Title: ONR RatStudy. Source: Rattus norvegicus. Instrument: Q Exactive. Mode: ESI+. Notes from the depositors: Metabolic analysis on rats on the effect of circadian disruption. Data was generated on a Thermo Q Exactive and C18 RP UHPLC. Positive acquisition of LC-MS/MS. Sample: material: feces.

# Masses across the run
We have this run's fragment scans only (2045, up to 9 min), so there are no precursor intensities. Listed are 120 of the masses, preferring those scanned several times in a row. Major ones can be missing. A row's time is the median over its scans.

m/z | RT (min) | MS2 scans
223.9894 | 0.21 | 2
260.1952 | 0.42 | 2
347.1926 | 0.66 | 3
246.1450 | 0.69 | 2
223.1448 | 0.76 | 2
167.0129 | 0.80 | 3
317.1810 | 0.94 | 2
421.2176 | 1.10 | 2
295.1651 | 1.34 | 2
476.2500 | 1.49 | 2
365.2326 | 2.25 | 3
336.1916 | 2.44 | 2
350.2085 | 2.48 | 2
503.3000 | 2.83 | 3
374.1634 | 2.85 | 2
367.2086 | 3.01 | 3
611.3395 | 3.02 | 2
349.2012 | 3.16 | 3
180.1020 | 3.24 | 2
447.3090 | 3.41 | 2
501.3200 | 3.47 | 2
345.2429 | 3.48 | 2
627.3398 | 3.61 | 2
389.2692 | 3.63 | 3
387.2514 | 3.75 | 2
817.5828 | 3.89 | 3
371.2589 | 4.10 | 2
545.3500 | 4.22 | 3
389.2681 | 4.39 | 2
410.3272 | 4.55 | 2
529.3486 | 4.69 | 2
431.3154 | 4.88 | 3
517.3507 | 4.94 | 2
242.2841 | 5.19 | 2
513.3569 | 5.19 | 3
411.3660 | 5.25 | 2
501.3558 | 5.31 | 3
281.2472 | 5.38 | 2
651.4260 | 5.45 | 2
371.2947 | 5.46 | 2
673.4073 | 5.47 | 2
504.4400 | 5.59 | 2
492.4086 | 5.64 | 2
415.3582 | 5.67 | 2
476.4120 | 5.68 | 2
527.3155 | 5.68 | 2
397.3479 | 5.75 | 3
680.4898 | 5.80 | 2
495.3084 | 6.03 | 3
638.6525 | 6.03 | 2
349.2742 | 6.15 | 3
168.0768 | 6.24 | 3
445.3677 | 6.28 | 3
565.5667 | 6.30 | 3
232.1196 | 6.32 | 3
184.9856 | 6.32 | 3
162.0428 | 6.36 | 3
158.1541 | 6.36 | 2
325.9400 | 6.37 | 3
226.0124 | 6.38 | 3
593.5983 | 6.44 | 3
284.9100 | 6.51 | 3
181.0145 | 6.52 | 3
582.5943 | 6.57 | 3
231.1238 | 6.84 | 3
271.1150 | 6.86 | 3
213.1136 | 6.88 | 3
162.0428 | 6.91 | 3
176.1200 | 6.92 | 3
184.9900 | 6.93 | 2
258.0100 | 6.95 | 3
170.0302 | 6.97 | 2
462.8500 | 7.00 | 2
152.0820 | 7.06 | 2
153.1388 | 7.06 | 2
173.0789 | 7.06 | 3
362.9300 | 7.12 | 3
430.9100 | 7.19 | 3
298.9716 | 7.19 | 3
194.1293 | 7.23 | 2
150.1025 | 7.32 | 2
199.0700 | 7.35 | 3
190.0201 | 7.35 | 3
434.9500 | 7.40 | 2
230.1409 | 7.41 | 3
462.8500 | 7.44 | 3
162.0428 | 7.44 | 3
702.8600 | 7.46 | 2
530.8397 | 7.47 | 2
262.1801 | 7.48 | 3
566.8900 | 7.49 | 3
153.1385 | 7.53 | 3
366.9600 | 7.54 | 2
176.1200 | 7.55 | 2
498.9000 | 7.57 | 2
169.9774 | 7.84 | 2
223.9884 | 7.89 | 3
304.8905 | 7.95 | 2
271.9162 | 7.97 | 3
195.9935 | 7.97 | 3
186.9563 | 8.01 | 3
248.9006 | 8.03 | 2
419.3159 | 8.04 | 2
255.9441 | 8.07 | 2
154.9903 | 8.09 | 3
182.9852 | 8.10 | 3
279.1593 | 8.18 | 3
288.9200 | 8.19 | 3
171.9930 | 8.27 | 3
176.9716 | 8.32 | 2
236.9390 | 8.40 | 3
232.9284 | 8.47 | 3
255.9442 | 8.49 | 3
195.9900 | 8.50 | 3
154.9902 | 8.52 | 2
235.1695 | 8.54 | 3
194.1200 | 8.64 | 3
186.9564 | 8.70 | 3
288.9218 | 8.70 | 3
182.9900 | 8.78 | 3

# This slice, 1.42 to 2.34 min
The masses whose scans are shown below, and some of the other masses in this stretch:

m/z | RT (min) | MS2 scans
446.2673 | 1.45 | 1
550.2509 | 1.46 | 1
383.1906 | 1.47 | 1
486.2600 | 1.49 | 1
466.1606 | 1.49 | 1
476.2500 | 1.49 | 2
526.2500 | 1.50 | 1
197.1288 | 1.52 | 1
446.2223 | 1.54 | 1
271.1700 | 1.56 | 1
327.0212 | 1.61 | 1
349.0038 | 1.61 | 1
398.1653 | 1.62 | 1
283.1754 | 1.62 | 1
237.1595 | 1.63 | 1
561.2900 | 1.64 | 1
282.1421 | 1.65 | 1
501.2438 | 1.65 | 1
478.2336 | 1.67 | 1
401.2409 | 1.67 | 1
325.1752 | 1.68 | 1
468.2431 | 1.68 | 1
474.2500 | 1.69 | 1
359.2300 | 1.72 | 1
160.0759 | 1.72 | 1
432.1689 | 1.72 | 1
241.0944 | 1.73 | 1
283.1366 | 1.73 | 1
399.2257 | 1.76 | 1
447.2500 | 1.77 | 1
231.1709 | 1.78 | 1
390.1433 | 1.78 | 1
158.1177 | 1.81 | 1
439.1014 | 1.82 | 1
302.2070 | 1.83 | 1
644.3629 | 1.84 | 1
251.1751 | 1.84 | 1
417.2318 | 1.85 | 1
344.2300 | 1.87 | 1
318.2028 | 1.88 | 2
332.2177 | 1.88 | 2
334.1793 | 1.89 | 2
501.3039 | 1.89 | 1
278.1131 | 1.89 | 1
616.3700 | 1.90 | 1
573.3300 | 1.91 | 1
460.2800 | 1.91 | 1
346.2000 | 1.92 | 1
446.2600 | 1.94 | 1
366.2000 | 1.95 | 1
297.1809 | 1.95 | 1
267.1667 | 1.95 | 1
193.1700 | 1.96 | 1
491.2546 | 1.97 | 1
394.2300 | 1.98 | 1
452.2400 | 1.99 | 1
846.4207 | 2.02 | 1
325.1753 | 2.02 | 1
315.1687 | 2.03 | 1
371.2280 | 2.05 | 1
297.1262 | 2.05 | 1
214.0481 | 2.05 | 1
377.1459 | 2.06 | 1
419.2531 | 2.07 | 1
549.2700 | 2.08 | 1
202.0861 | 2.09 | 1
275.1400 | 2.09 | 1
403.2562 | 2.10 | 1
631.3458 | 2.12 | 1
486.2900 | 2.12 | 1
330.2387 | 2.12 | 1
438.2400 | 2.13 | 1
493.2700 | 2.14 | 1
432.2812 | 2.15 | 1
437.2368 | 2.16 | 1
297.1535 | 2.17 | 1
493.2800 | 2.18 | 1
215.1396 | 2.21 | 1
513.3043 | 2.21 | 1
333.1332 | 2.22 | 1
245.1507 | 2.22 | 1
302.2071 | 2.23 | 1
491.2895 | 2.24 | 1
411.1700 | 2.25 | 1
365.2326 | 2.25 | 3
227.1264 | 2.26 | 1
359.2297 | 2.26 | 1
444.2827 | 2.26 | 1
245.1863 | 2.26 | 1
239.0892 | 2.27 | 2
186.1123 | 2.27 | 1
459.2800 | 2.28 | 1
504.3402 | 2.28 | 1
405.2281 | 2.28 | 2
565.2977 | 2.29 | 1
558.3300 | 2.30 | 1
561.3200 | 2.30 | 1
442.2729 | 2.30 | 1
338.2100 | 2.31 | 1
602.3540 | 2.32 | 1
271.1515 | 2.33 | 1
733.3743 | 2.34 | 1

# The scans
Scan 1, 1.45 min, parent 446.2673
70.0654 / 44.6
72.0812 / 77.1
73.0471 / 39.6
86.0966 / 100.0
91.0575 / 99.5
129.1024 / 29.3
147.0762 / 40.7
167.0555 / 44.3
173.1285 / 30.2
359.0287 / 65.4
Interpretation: Low-mass fragments fit 147.0762 C5H11N2O3+, 86.0966 C5H12N+, 72.0812 C4H10N+, 70.0654 C4H8N+. Often a marker: 86.0966 (leucine or isoleucine immonium), 70.0654 (proline immonium); isomers are possible. No formula scored well. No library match.

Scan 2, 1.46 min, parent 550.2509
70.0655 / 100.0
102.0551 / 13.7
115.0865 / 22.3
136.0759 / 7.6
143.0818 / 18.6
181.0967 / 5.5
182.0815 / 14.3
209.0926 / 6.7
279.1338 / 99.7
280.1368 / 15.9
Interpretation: Ion formula C25H36N5O9+; adduct and structure open. Confidence 0.99.
Assigned peaks:
- 70.0655 = C4H8N+
- 102.0551 = C4H8NO2+
- 115.0865 = C5H11N2O+
- 136.0759 = C8H10NO+
- 143.0818 = C6H11N2O2+
- 181.0967 = C9H13N2O2+
- 182.0815 = C9H12NO3+
- 209.0926 = C10H13N2O3+
- 279.1338 = C14H19N2O4+

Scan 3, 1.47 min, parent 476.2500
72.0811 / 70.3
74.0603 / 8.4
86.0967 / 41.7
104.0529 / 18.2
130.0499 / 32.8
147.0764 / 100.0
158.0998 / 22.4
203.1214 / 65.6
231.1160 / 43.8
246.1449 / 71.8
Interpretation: Tentative composition C23H34N5O6+. The call may need more than this one scan. Confidence 0.64.
Assigned peaks:
- 72.0811 = C4H10N+
- 74.0603 = C3H8NO+
- 86.0967 = C5H12N+
- 130.0499 = C5H8NO3+
- 147.0764 = C5H11N2O3+
- 231.1160 = C18H15+
- 246.1449 = C10H20N3O4+
Candidates for C23H33N5O6 [M+H]+, with the chance of each:
- CC(C)C(NC(=O)CNC(=O)C1CCCN1C(=O)C(N)Cc1ccccc1)C(=O)NCC(=O)O: 40%
- none of these: 60%

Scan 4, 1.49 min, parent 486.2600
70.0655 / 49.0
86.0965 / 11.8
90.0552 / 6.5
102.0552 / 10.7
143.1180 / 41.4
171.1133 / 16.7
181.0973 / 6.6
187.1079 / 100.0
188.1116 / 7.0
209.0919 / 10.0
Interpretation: Ion formula C21H36N5O8+; adduct and structure open. Confidence 0.99.
Assigned peaks:
- 70.0655 = C4H8N+
- 86.0965 = C5H12N+
- 90.0552 = C3H8NO2+
- 102.0552 = C4H8NO2+
- 143.1180 = C7H15N2O+
- 171.1133 = C8H15N2O2+
- 181.0973 = C9H13N2O2+
- 187.1079 = C8H15N2O3+
- 209.0919 = C10H13N2O3+

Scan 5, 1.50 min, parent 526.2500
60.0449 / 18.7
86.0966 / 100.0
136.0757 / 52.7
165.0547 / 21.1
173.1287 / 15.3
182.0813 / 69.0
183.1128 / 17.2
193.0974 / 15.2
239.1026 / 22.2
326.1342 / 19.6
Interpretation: Ion C23H36N5O9+, likely [M+H]+ of C23H35N5O9; structure open. Confidence 0.94.
Assigned peaks:
- 60.0449 = C2H6NO+
- 86.0966 = C5H12N+
- 136.0757 = C8H10NO+
- 165.0547 = C9H9O3+
- 173.1287 = C8H17N2O2+
- 182.0813 = C9H12NO3+
- 183.1128 = C9H15N2O2+
- 193.0974 = C10H13N2O2+
- 239.1026 = C11H15N2O4+
- 326.1342 = C14H20N3O6+
Candidates for C23H35N5O9 [M+H]+, with the chance of each:
- CC(C)CC(N)C(=O)NC(CO)C(=O)NC(CO)C(=O)NCC(=O)NC(Cc1ccc(O)cc1)C(=O)O (in silico): 21%
- none of these: 79%

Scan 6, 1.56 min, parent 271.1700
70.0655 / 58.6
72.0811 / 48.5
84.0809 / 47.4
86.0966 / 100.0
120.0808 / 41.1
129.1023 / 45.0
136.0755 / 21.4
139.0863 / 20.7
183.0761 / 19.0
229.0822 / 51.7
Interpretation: Low-mass fragments fit 120.0808 C8H10N+, 86.0966 C5H12N+, 84.0809 C5H10N+, 72.0811 C4H10N+, 70.0655 C4H8N+. Often a marker: 120.0808 (phenylalanine immonium), 86.0966 (leucine or isoleucine immonium), 84.0809 (lysine or pipecolate immonium); isomers are possible. No formula scored well. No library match.

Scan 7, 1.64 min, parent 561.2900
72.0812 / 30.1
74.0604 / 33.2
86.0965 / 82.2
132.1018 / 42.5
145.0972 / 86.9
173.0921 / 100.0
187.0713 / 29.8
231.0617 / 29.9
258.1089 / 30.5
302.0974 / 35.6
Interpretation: Tentative composition C23H41N6O10+. Confidence 0.52.
Assigned peaks:
- 72.0812 = C4H10N+
- 74.0604 = C3H8NO+
- 86.0965 = C5H12N+
- 132.1018 = C6H14NO2+
- 145.0972 = C6H13N2O2+
- 173.0921 = C7H13N2O3+
- 187.0713 = C7H11N2O4+
- 258.1089 = C10H16N3O5+

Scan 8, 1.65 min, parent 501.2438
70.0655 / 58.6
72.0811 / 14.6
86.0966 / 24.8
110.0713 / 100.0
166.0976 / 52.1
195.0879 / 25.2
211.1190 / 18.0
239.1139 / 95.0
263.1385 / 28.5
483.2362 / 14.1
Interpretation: Ion C24H33N6O6+, likely [M+H]+ of C24H32N6O6; structure open. Confidence 1.00. Class: Polypeptides.
Assigned peaks:
- 70.0655 = C4H8N+
- 72.0811 = C4H10N+
- 86.0966 = C5H12N+
- 110.0713 = C5H8N3+
- 166.0976 = C8H12N3O+
- 195.0879 = C8H11N4O2+
- 239.1139 = C10H15N4O3+
- 263.1385 = C14H19N2O3+
- 483.2362 = C24H31N6O5+ loss of H2O
Candidates for C24H32N6O6 [M+H]+, with the chance of each:
- CC(O)C(NC(=O)C(N)Cc1cnc[nH]1)C(=O)N1CCCC1C(=O)NC(Cc1ccccc1)C(=O)O (in silico): 21%
- none of these: 79%

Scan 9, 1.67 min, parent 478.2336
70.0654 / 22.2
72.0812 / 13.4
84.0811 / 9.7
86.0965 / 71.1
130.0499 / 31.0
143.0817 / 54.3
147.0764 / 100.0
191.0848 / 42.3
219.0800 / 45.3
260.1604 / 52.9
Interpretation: Ion C19H36N5O7S+, likely [M+H]+ of C19H35N5O7S; structure open. Confidence 0.99. Class: Polypeptides.
Assigned peaks:
- 70.0654 = C4H8N+
- 72.0812 = C4H10N+
- 84.0811 = C5H10N+
- 86.0965 = C5H12N+
- 130.0499 = C5H8NO3+
- 143.0817 = C6H11N2O2+
- 147.0764 = C5H11N2O3+
- 260.1604 = C11H22N3O4+

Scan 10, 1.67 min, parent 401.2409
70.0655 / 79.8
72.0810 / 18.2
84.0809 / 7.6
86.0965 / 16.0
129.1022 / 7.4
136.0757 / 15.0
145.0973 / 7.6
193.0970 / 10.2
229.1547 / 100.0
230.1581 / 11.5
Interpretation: Ion C18H33N4O6+, likely [M+H]+ of C18H32N4O6; structure open. Confidence 0.96.
Assigned peaks:
- 70.0655 = C4H8N+
- 72.0810 = C4H10N+
- 84.0809 = C5H10N+
- 86.0965 = C5H12N+
- 129.1022 = C6H13N2O+
- 136.0757 = C8H10NO+
- 145.0973 = C6H13N2O2+
- 193.0970 = C10H13N2O2+
- 229.1547 = C11H21N2O3+

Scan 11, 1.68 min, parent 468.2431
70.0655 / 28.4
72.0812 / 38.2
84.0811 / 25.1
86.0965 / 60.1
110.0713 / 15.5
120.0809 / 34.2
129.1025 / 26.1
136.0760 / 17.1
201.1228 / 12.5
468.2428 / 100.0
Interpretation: Low-mass fragments fit 136.0760 C8H10NO+, 120.0809 C8H10N+, 86.0965 C5H12N+, 84.0811 C5H10N+, 72.0812 C4H10N+, 70.0655 C4H8N+. Often a marker: 136.0760 (tyrosine immonium), 120.0809 (phenylalanine immonium), 86.0965 (leucine or isoleucine immonium); isomers are possible. No formula scored well. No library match.

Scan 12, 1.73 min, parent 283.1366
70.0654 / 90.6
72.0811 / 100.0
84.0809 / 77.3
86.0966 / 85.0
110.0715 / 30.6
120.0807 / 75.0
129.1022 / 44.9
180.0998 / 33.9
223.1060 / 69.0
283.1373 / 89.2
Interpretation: Low-mass fragments fit 86.0966 C5H12N+, 84.0809 C5H10N+, 72.0811 C4H10N+, 70.0654 C4H8N+. Often a marker: 86.0966 (leucine or isoleucine immonium), 84.0809 (lysine or pipecolate immonium), 70.0654 (proline immonium); isomers are possible. No formula scored well. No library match.

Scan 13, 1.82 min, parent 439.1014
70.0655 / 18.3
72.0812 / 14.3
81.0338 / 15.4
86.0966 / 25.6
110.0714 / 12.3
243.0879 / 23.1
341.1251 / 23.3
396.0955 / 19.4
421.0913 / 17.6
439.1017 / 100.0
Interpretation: Ion C17H20N4O8P+, likely [M+H]+ of C17H19N4O8P; structure open. Confidence 0.92.
Assigned peaks:
- 70.0655 = C4H8N+
- 72.0812 = C4H10N+
- 81.0338 = C5H5O+
- 86.0966 = C5H12N+
- 110.0714 = C5H8N3+
- 341.1251 = C17H17N4O4+ loss of H3PO4
- 396.0955 = C16H19N3O7P+ loss of HNCO
- 421.0913 = C17H18N4O7P+ loss of H2O
- 439.1017 = precursor
Candidates for C17H19N4O8P [M+H]+, with the chance of each:
- Cc1cc2nc3c(O)nc(=O)nc-3n(CC(O)C(O)C3COP(=O)(O)O3)c2cc1C: 14%
- Cc1cc2nc3c(=O)[nH]c(=O)nc-3n(CC(O)C3OP(=O)(O)OCC3O)c2cc1C (in silico): 3%
- none of these: 83%

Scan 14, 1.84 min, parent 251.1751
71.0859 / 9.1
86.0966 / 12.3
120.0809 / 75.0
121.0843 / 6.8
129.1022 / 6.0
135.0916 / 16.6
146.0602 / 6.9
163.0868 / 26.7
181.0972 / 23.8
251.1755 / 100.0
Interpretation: Ion formula C14H23N2O2+; adduct and structure open. Confidence 1.00. Class: Carboxylic acids and derivatives.
Assigned peaks:
- 71.0859 = C5H11+
- 86.0966 = C5H12N+
- 120.0809 = C8H10N+
- 129.1022 = C6H13N2O+
- 135.0916 = C8H11N2+
- 163.0868 = C9H11N2O+ loss of C5H12O
- 181.0972 = C9H13N2O2+ loss of C5H10
- 251.1755 = precursor

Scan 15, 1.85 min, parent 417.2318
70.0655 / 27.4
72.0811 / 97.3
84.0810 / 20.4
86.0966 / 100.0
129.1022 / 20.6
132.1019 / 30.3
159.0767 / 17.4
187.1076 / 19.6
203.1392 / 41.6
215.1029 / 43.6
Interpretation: Ion C18H33N4O7+, likely [M+H]+ of C18H32N4O7; structure open. Confidence 0.97. Class: Polypeptides.
Assigned peaks:
- 70.0655 = C4H8N+
- 72.0811 = C4H10N+
- 84.0810 = C5H10N+
- 86.0966 = C5H12N+
- 129.1022 = C6H13N2O+
- 132.1019 = C6H14NO2+
- 159.0767 = C6H11N2O3+
- 187.1076 = C8H15N2O3+
- 203.1392 = C9H19N2O3+
- 215.1029 = C9H15N2O4+
Candidates for C18H32N4O7 [M+H]+, with the chance of each:
- CCC(C)C(NC(=O)C(C)NC(=O)C(CC(=O)O)NC(=O)C(N)C(C)C)C(=O)O (in silico): 6%
- CC(C)CC(NC(=O)C(C)NC(=O)C(CC(=O)O)NC(=O)C(N)C(C)C)C(=O)O (in silico): 6%
- none of these: 88%

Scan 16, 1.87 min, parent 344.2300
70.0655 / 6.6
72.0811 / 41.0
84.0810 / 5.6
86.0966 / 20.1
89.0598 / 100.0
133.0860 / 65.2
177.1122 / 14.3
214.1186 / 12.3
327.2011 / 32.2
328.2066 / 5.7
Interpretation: Ion formula C14H34NO8+; adduct and structure open. Confidence 1.00. Class: Organooxygen compounds.
Assigned peaks:
- 89.0598 = C4H9O2+
- 133.0860 = C6H13O3+
- 177.1122 = C8H17O4+
- 327.2011 = C14H31O8+ loss of NH3

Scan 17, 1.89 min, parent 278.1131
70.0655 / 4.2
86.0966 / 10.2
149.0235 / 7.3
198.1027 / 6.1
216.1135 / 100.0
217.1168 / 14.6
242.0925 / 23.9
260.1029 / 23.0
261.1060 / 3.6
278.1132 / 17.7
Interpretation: Ion C13H16N3O4+, likely [M+H]+ of C13H15N3O4; structure open. Confidence 0.71.
Assigned peaks:
- 70.0655 = C4H8N+
- 86.0966 = C5H12N+
- 149.0235 = C8H5O3+
- 198.1027 = C12H12N3+ loss of CH4O4
- 216.1135 = C12H14N3O+ loss of CH2O3
- 242.0925 = C13H12N3O2+ loss of 2 H2O
- 260.1029 = C13H14N3O3+ loss of H2O
- 278.1132 = precursor

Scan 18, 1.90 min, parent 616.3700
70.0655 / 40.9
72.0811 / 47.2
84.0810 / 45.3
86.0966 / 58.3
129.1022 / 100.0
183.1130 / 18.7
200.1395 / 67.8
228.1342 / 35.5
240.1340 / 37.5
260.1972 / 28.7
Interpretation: Ion C27H50N7O9+, likely [M+H]+ of C27H49N7O9; structure open. Confidence 0.95.
Assigned peaks:
- 70.0655 = C4H8N+
- 72.0811 = C4H10N+
- 84.0810 = C5H10N+
- 86.0966 = C5H12N+
- 129.1022 = C6H13N2O+
- 183.1130 = C9H15N2O2+
- 200.1395 = C9H18N3O2+
- 228.1342 = C10H18N3O3+
- 240.1340 = C11H18N3O3+
- 260.1972 = C12H26N3O3+

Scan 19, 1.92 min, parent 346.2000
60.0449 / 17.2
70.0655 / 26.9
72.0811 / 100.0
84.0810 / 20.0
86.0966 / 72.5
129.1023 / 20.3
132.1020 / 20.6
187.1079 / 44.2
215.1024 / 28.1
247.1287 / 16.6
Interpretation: Ion C15H28N3O6+, likely [M+H]+ of C15H27N3O6; structure open. Confidence 0.95. Class: Polypeptides.
Assigned peaks:
- 60.0449 = C2H6NO+
- 70.0655 = C4H8N+
- 72.0811 = C4H10N+
- 84.0810 = C5H10N+
- 86.0966 = C5H12N+
- 129.1023 = C6H13N2O+
- 132.1020 = C6H14NO2+
- 187.1079 = C8H15N2O3+
- 215.1024 = C9H15N2O4+
- 247.1287 = C10H19N2O5+ loss of C5H9NO
Candidates for C15H27N3O6 [M+H]+, with the chance of each:
- Val-Asp-Ile, CCC(C)C(NC(=O)C(CC(=O)O)NC(=O)C(N)C(C)C)C(=O)O: 9%
- Val-Asp-Leu, CC(C)CC(NC(=O)C(CC(=O)O)NC(=O)C(N)C(C)C)C(=O)O: 7%
- none of these: 84%

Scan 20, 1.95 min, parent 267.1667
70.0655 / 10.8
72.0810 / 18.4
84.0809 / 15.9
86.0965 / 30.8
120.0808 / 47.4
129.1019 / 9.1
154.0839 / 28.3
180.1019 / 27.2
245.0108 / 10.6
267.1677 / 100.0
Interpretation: Ion C12H24N2NaO3+, likely [M+Na]+ of C12H24N2O3; structure open. Confidence 0.90. Class: Carboxylic acids and derivatives.
Assigned peaks:
- 70.0655 = C4H8N+
- 72.0810 = C4H10N+
- 84.0809 = C5H10N+
- 86.0965 = C5H12N+
- 120.0808 = C8H10N+
- 129.1019 = C6H13N2O+
- 154.0839 = C6H13NNaO2+
- 180.1019 = C10H14NO2+
- 267.1677 = precursor

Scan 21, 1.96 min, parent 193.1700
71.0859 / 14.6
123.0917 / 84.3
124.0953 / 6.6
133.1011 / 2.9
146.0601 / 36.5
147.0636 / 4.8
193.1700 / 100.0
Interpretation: Ion formula C12H21N2+; adduct and structure open. Confidence 0.98.
Assigned peaks:
- 71.0859 = C5H11+
- 123.0917 = C7H11N2+ loss of C5H10
- 193.1700 = precursor

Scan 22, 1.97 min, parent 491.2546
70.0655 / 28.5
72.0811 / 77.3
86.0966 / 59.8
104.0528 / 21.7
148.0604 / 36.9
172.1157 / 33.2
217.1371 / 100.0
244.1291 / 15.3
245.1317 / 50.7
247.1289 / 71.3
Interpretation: Ion C21H39N4O7S+, likely [M+H]+ of C21H38N4O7S; structure open. Confidence 0.99.
Assigned peaks:
- 70.0655 = C4H8N+
- 72.0811 = C4H10N+
- 86.0966 = C5H12N+
- 104.0528 = C4H10NS+
- 148.0604 = C5H10NO4+
- 172.1157 = C9H18NS+
- 217.1371 = C10H21N2OS+
- 244.1291 = C10H18N3O4+
- 247.1289 = C10H19N2O5+

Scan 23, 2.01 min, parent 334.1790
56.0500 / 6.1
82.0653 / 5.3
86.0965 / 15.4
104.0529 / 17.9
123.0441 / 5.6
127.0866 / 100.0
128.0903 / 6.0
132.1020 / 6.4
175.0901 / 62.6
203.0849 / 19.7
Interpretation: Level 3: related to the [M+H]+ ion of Met-Leu, CSCCC(N)C(=O)NC(CC(C)C)C(=O)O, with +C3H5NO (+71.0371 Da). That gives C14H27N3O4S ([M+H]+). The link is tentative.
Assigned peaks:
- 56.0500 = C3H6N+
- 86.0965 = C5H12N+
- 104.0529 = C4H10NS+
- 127.0866 = C6H11N2O+
- 132.1020 = C6H14NO2+
- 175.0901 = C7H15N2OS+

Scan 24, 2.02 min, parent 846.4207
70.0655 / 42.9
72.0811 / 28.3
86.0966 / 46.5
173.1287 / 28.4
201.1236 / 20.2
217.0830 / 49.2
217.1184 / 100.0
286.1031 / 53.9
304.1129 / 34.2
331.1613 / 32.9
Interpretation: Ion C35H60N9O15+, likely [M+H]+ of C35H59N9O15; structure open. Confidence 0.96.
Assigned peaks:
- 70.0655 = C4H8N+
- 72.0811 = C4H10N+
- 86.0966 = C5H12N+
- 173.1287 = C8H17N2O2+
- 201.1236 = C9H17N2O3+
- 217.1184 = C9H17N2O4+
- 286.1031 = C11H16N3O6+

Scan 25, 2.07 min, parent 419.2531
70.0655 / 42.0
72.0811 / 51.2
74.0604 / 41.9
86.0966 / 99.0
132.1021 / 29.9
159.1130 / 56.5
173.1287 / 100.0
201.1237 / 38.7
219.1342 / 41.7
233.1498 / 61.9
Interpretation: Tentative composition C18H35N4O7+. A better scan would help confirm this. Confidence 0.69.
Assigned peaks:
- 70.0655 = C4H8N+
- 72.0811 = C4H10N+
- 74.0604 = C3H8NO+
- 86.0966 = C5H12N+
- 132.1021 = C6H14NO2+
- 159.1130 = C7H15N2O2+
- 173.1287 = C8H17N2O2+
- 201.1237 = C9H17N2O3+
- 219.1342 = C9H19N2O4+
- 233.1498 = C10H21N2O4+

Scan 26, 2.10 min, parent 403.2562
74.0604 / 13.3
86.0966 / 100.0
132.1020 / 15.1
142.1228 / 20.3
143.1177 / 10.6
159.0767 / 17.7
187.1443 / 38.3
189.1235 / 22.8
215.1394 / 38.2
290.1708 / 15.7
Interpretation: Ion C18H35N4O6+, likely [M+H]+ of C18H34N4O6; structure open. Confidence 0.99. Class: Polypeptides.
Assigned peaks:
- 74.0604 = C3H8NO+
- 86.0966 = C5H12N+
- 132.1020 = C6H14NO2+
- 142.1228 = C8H16NO+
- 143.1177 = C7H15N2O+
- 159.0767 = C6H11N2O3+
- 187.1443 = C9H19N2O2+
- 189.1235 = C8H17N2O3+
- 215.1394 = C10H19N2O3+
- 290.1708 = C12H24N3O5+

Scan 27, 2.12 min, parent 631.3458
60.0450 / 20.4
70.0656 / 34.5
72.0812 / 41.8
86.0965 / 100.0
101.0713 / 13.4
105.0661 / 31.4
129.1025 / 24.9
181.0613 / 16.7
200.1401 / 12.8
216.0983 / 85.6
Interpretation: Ion C26H47N8O10+, likely [M+H]+ of C26H46N8O10; structure open. Confidence 0.93.
Assigned peaks:
- 60.0450 = C2H6NO+
- 70.0656 = C4H8N+
- 72.0812 = C4H10N+
- 86.0965 = C5H12N+
- 101.0713 = C4H9N2O+
- 105.0661 = C3H9N2O2+
- 129.1025 = C6H13N2O+
- 181.0613 = C8H9N2O3+
- 200.1401 = C9H18N3O2+

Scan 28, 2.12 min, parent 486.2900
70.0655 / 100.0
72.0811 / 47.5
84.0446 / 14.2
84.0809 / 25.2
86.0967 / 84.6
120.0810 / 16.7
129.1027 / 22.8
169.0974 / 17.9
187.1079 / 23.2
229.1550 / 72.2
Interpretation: Ion C22H40N5O7+, likely [M+H]+ of C22H39N5O7; structure open. Confidence 0.89.
Assigned peaks:
- 70.0655 = C4H8N+
- 72.0811 = C4H10N+
- 84.0446 = C4H6NO+
- 84.0809 = C5H10N+
- 86.0967 = C5H12N+
- 120.0810 = C8H10N+
- 129.1027 = C6H13N2O+
- 169.0974 = C8H13N2O2+
- 187.1079 = C8H15N2O3+
- 229.1550 = C11H21N2O3+

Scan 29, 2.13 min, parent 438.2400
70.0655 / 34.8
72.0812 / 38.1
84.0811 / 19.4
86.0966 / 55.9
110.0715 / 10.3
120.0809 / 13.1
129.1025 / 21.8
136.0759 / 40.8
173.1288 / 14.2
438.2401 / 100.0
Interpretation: Tentative composition C25H32N3O4+. A better scan would help confirm this. Confidence 0.59.
Assigned peaks:
- 70.0655 = C4H8N+
- 72.0812 = C4H10N+
- 84.0811 = C5H10N+
- 86.0966 = C5H12N+
- 110.0715 = C5H8N3+
- 120.0809 = C8H10N+
- 129.1025 = C6H13N2O+
- 136.0759 = C8H10NO+
- 173.1288 = C8H17N2O2+
- 438.2401 = precursor
Candidates for C25H31N3O4 [M+H]+, with the chance of each:
- Dicoumaroyl Spermidine, O=C(C=Cc1ccc(O)cc1)NCCCCNCCCNC(=O)C=Cc1ccc(O)cc1: 28%
- O=C1CC(c2ccc(O)cc2)NCCCN(C(=O)C=Cc2ccc(O)cc2)CCCCN1: 5%
- none of these: 67%

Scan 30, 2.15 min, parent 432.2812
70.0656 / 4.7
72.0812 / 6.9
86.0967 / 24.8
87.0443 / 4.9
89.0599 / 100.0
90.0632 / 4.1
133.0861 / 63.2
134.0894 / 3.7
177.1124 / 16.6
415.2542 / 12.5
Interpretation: Ion formula C18H42NO10+; adduct and structure open. Confidence 1.00. Class: Organooxygen compounds.
Assigned peaks:
- 87.0443 = C4H7O2+
- 89.0599 = C4H9O2+
- 133.0861 = C6H13O3+
- 177.1124 = C8H17O4+
- 415.2542 = C18H39O10+ loss of NH3

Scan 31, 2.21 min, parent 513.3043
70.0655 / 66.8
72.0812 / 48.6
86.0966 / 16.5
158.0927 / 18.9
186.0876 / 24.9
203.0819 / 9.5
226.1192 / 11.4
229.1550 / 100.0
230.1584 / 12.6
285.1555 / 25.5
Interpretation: Ion C23H41N6O7+, likely [M+H]+ of C23H40N6O7; structure open. Confidence 0.91.
Assigned peaks:
- 70.0655 = C4H8N+
- 72.0812 = C4H10N+
- 86.0966 = C5H12N+
- 158.0927 = C6H12N3O2+
- 186.0876 = C7H12N3O3+
- 203.0819 = C11H11N2O2+
- 226.1192 = C10H16N3O3+
- 229.1550 = C11H21N2O3+
- 285.1555 = C12H21N4O4+
Candidates for C23H40N6O7 [M+H]+, with the chance of each:
- CCC(C)C(NC(=O)C1CCCN1C(=O)C(NC(=O)C(C)NC(=O)C(N)CC(N)=O)C(C)C)C(=O)O (in silico): 10%
- CC(C)CC(NC(=O)C1CCCN1C(=O)C(NC(=O)C(C)NC(=O)C(N)CC(N)=O)C(C)C)C(=O)O (in silico): 4%
- none of these: 86%

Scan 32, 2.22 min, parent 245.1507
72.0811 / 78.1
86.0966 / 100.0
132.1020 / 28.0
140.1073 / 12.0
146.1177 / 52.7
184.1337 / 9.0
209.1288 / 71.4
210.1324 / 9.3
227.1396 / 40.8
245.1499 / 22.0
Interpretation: Ion formula C11H21N2O4+; adduct and structure open. Confidence 0.99.
Assigned peaks:
- 72.0811 = C4H10N+
- 86.0966 = C5H12N+
- 132.1020 = C6H14NO2+
- 140.1073 = C8H14NO+
- 146.1177 = C7H16NO2+ loss of C4H5NO2
- 184.1337 = C10H18NO2+ loss of CH3NO2
- 209.1288 = C11H17N2O2+ loss of 2 H2O
- 227.1396 = C11H19N2O3+ loss of H2O
- 245.1499 = precursor

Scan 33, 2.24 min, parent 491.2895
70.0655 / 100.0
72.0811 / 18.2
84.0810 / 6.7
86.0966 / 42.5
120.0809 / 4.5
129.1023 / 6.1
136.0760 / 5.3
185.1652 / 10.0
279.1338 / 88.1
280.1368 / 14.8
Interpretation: Ion C25H39N4O6+, likely [M+H]+ of C25H38N4O6; structure open. Confidence 0.98.
Assigned peaks:
- 70.0655 = C4H8N+
- 72.0811 = C4H10N+
- 84.0810 = C5H10N+
- 86.0966 = C5H12N+
- 120.0809 = C8H10N+
- 129.1023 = C6H13N2O+
- 136.0760 = C8H10NO+
- 185.1652 = C10H21N2O+
- 279.1338 = C14H19N2O4+
Candidates for C25H38N4O6 [M+H]+, with the chance of each:
- CCC(C)C(N)C(=O)NC(C(=O)N1CCCC1C(=O)NC(Cc1ccc(O)cc1)C(=O)O)C(C)C (in silico): 8%
- CCC(C)C(NC(=O)C(N)C(C)C)C(=O)N1CCCC1C(=O)NC(Cc1ccc(O)cc1)C(=O)O (in silico): 3%
- none of these: 89%

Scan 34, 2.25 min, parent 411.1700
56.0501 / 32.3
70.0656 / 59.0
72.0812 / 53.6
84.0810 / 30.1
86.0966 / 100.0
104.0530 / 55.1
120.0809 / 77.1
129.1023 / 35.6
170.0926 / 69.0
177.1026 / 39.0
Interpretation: Ion C18H27N4O5S+, likely [M+H]+ of C18H26N4O5S; structure open. Confidence 0.88. Class: Polypeptides. A better scan would help confirm this.
Assigned peaks:
- 56.0501 = C3H6N+
- 70.0656 = C4H8N+
- 72.0812 = C4H10N+
- 84.0810 = C5H10N+
- 86.0966 = C5H12N+
- 104.0530 = C4H10NS+
- 120.0809 = C8H10N+
- 129.1023 = C6H13N2O+
- 170.0926 = C7H12N3O2+
- 177.1026 = C10H13N2O+

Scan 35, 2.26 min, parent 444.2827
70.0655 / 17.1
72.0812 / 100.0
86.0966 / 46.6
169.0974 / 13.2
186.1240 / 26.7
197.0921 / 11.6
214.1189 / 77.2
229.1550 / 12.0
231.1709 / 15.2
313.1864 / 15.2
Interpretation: Ion C20H38N5O6+, likely [M+H]+ of C20H37N5O6; structure open. Confidence 0.97.
Assigned peaks:
- 70.0655 = C4H8N+
- 72.0812 = C4H10N+
- 86.0966 = C5H12N+
- 169.0974 = C8H13N2O2+
- 186.1240 = C8H16N3O2+
- 197.0921 = C9H13N2O3+
- 214.1189 = C9H16N3O3+
- 229.1550 = C11H21N2O3+
- 231.1709 = C11H23N2O3+
- 313.1864 = C14H25N4O4+

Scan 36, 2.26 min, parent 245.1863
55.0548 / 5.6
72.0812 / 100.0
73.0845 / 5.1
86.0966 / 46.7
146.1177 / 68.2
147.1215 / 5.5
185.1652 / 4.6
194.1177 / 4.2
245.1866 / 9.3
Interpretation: Ion C12H25N2O3+, likely [M+H]+ of C12H24N2O3; structure open. Confidence 1.00. Class: Carboxylic acids and derivatives.
Assigned peaks:
- 55.0548 = C4H7+
- 72.0812 = C4H10N+
- 86.0966 = C5H12N+
- 146.1177 = C7H16NO2+ loss of C5H9NO
- 185.1652 = C10H21N2O+ loss of C2H4O2
- 245.1866 = precursor

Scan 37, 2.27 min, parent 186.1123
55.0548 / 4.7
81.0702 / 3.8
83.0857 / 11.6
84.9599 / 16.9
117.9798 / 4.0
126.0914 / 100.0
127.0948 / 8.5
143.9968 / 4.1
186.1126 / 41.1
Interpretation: Ion C9H16NO3+, likely [M+H]+ of C9H15NO3; structure open. Confidence 0.90.
Assigned peaks:
- 55.0548 = C4H7+
- 83.0857 = C6H11+
- 126.0914 = C7H12NO+ loss of C2H4O2
- 186.1126 = precursor

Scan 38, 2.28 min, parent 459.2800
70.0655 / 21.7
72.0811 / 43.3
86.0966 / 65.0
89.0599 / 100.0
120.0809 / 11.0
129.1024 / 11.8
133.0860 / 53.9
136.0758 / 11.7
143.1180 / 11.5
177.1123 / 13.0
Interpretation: Ion C21H39N4O7+, likely [M+H]+ of C21H38N4O7; structure open. Confidence 0.91.
Assigned peaks:
- 70.0655 = C4H8N+
- 72.0811 = C4H10N+
- 86.0966 = C5H12N+
- 89.0599 = C4H9O2+
- 120.0809 = C8H10N+
- 129.1024 = C6H13N2O+
- 133.0860 = C6H13O3+
- 136.0758 = C8H10NO+
- 143.1180 = C7H15N2O+
- 177.1123 = C8H17O4+

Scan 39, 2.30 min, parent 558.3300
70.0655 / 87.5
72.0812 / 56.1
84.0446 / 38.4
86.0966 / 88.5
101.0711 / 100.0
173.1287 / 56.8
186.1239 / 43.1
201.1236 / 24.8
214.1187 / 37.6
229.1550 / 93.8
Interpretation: Low-mass fragments fit 101.0711 C4H9N2O+, 86.0966 C5H12N+, 84.0446 C4H6NO+, 72.0812 C4H10N+, 70.0655 C4H8N+. Often a marker: 86.0966 (leucine or isoleucine immonium), 84.0446 (glutamate or glutamine fragment), 70.0655 (proline immonium); isomers are possible. No formula scored well. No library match.

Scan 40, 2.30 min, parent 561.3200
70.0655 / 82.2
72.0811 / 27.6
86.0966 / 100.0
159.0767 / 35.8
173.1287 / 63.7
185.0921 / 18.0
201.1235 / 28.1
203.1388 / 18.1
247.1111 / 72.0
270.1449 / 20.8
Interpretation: Low-mass fragments fit 86.0966 C5H12N+, 72.0811 C4H10N+, 70.0655 C4H8N+. Often a marker: 86.0966 (leucine or isoleucine immonium), 70.0655 (proline immonium); isomers are possible. No formula scored well. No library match.

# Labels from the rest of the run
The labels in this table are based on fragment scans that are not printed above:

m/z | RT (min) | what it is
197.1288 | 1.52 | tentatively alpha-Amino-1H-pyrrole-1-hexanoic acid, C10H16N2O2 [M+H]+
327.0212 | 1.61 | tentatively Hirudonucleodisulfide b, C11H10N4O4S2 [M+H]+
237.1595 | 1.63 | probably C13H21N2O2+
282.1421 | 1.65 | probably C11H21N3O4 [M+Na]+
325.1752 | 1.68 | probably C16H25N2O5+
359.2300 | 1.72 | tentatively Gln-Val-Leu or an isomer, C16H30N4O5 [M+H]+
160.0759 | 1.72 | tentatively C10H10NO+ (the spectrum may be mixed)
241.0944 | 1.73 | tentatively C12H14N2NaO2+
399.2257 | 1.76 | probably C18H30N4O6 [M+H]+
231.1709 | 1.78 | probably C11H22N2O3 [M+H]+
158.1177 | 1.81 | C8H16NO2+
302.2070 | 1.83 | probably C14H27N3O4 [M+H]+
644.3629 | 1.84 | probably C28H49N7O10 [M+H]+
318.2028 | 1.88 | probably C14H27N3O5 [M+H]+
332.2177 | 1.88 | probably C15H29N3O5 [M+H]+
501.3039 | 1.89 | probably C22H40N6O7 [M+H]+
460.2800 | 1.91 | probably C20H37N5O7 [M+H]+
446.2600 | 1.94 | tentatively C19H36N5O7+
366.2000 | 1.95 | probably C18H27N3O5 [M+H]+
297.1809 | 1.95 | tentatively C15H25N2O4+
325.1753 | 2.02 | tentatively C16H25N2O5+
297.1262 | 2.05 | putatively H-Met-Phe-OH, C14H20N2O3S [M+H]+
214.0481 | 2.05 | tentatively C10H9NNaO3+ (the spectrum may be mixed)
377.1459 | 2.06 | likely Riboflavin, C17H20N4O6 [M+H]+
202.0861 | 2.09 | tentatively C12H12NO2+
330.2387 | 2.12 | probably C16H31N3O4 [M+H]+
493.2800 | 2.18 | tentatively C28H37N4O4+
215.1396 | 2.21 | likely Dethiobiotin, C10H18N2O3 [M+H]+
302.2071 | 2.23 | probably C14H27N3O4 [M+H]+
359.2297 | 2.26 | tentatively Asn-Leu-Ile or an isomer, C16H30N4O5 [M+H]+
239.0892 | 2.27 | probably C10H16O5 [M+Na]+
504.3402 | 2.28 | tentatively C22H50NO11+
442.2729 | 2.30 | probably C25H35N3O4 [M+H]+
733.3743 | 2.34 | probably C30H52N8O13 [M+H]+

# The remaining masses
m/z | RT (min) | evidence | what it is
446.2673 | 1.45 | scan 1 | no label
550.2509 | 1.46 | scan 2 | C25H36N5O9+
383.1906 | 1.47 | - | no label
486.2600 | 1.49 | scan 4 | C21H36N5O8+
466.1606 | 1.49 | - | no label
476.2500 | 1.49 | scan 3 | tentatively C23H34N5O6+
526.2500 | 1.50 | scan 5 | probably C23H35N5O9 [M+H]+
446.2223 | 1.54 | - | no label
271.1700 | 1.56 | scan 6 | no label
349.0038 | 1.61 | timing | probably [M+Na]+ of the molecule that gives 327.0212 (tentatively Hirudonucleodisulfide b)
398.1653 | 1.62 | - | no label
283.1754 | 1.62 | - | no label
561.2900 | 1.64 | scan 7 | tentatively C23H41N6O10+
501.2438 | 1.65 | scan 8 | probably C24H32N6O6 [M+H]+
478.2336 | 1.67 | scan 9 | probably C19H35N5O7S [M+H]+
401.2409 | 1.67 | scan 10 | probably C18H32N4O6 [M+H]+
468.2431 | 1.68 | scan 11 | no label
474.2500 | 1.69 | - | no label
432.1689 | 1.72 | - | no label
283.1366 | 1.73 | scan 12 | no label
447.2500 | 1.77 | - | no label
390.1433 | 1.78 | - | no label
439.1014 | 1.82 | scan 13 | probably C17H19N4O8P [M+H]+
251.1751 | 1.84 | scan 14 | C14H23N2O2+
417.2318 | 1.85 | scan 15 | probably C18H32N4O7 [M+H]+
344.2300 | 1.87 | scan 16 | C14H34NO8+
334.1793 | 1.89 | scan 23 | probably C14H27N3O4S [M+H]+
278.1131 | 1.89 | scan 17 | probably C13H15N3O4 [M+H]+
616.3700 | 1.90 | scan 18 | probably C27H49N7O9 [M+H]+
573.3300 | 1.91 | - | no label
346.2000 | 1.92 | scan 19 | probably C15H27N3O6 [M+H]+
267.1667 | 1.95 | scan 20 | probably C12H24N2O3 [M+Na]+
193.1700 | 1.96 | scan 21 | C12H21N2+
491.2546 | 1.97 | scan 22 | probably C21H38N4O7S [M+H]+
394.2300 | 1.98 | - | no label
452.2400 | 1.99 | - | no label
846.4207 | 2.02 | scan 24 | probably C35H59N9O15 [M+H]+
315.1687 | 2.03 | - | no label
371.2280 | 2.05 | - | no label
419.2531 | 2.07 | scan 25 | tentatively C18H35N4O7+
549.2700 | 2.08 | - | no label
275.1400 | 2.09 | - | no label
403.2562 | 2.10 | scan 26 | probably C18H34N4O6 [M+H]+
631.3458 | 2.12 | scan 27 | probably C26H46N8O10 [M+H]+
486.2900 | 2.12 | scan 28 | probably C22H39N5O7 [M+H]+
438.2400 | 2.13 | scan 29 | tentatively C25H32N3O4+
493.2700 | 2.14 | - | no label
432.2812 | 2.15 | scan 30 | C18H42NO10+
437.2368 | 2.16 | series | likely an ethoxylated polymer, one of a series with steps of C2H4O
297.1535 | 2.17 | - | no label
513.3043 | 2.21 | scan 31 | probably C23H40N6O7 [M+H]+
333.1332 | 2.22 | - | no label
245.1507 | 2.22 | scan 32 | C11H21N2O4+
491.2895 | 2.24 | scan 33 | probably C25H38N4O6 [M+H]+
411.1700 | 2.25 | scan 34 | probably C18H26N4O5S [M+H]+
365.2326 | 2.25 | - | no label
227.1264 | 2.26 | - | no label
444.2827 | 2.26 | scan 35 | probably C20H37N5O6 [M+H]+
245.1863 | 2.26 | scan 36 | probably C12H24N2O3 [M+H]+
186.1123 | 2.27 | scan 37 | probably C9H15NO3 [M+H]+
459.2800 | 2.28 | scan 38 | probably C21H38N4O7 [M+H]+
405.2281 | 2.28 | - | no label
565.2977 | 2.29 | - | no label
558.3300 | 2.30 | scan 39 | no label
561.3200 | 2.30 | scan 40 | no label
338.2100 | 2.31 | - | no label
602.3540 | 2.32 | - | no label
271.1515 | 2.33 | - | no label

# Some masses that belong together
- At 1.61 min, 2 masses probably come from one molecule, tentatively Hirudonucleodisulfide b (C11H10N4O4S2): 327.0212 [M+H]+ and 349.0038 [M+Na]+.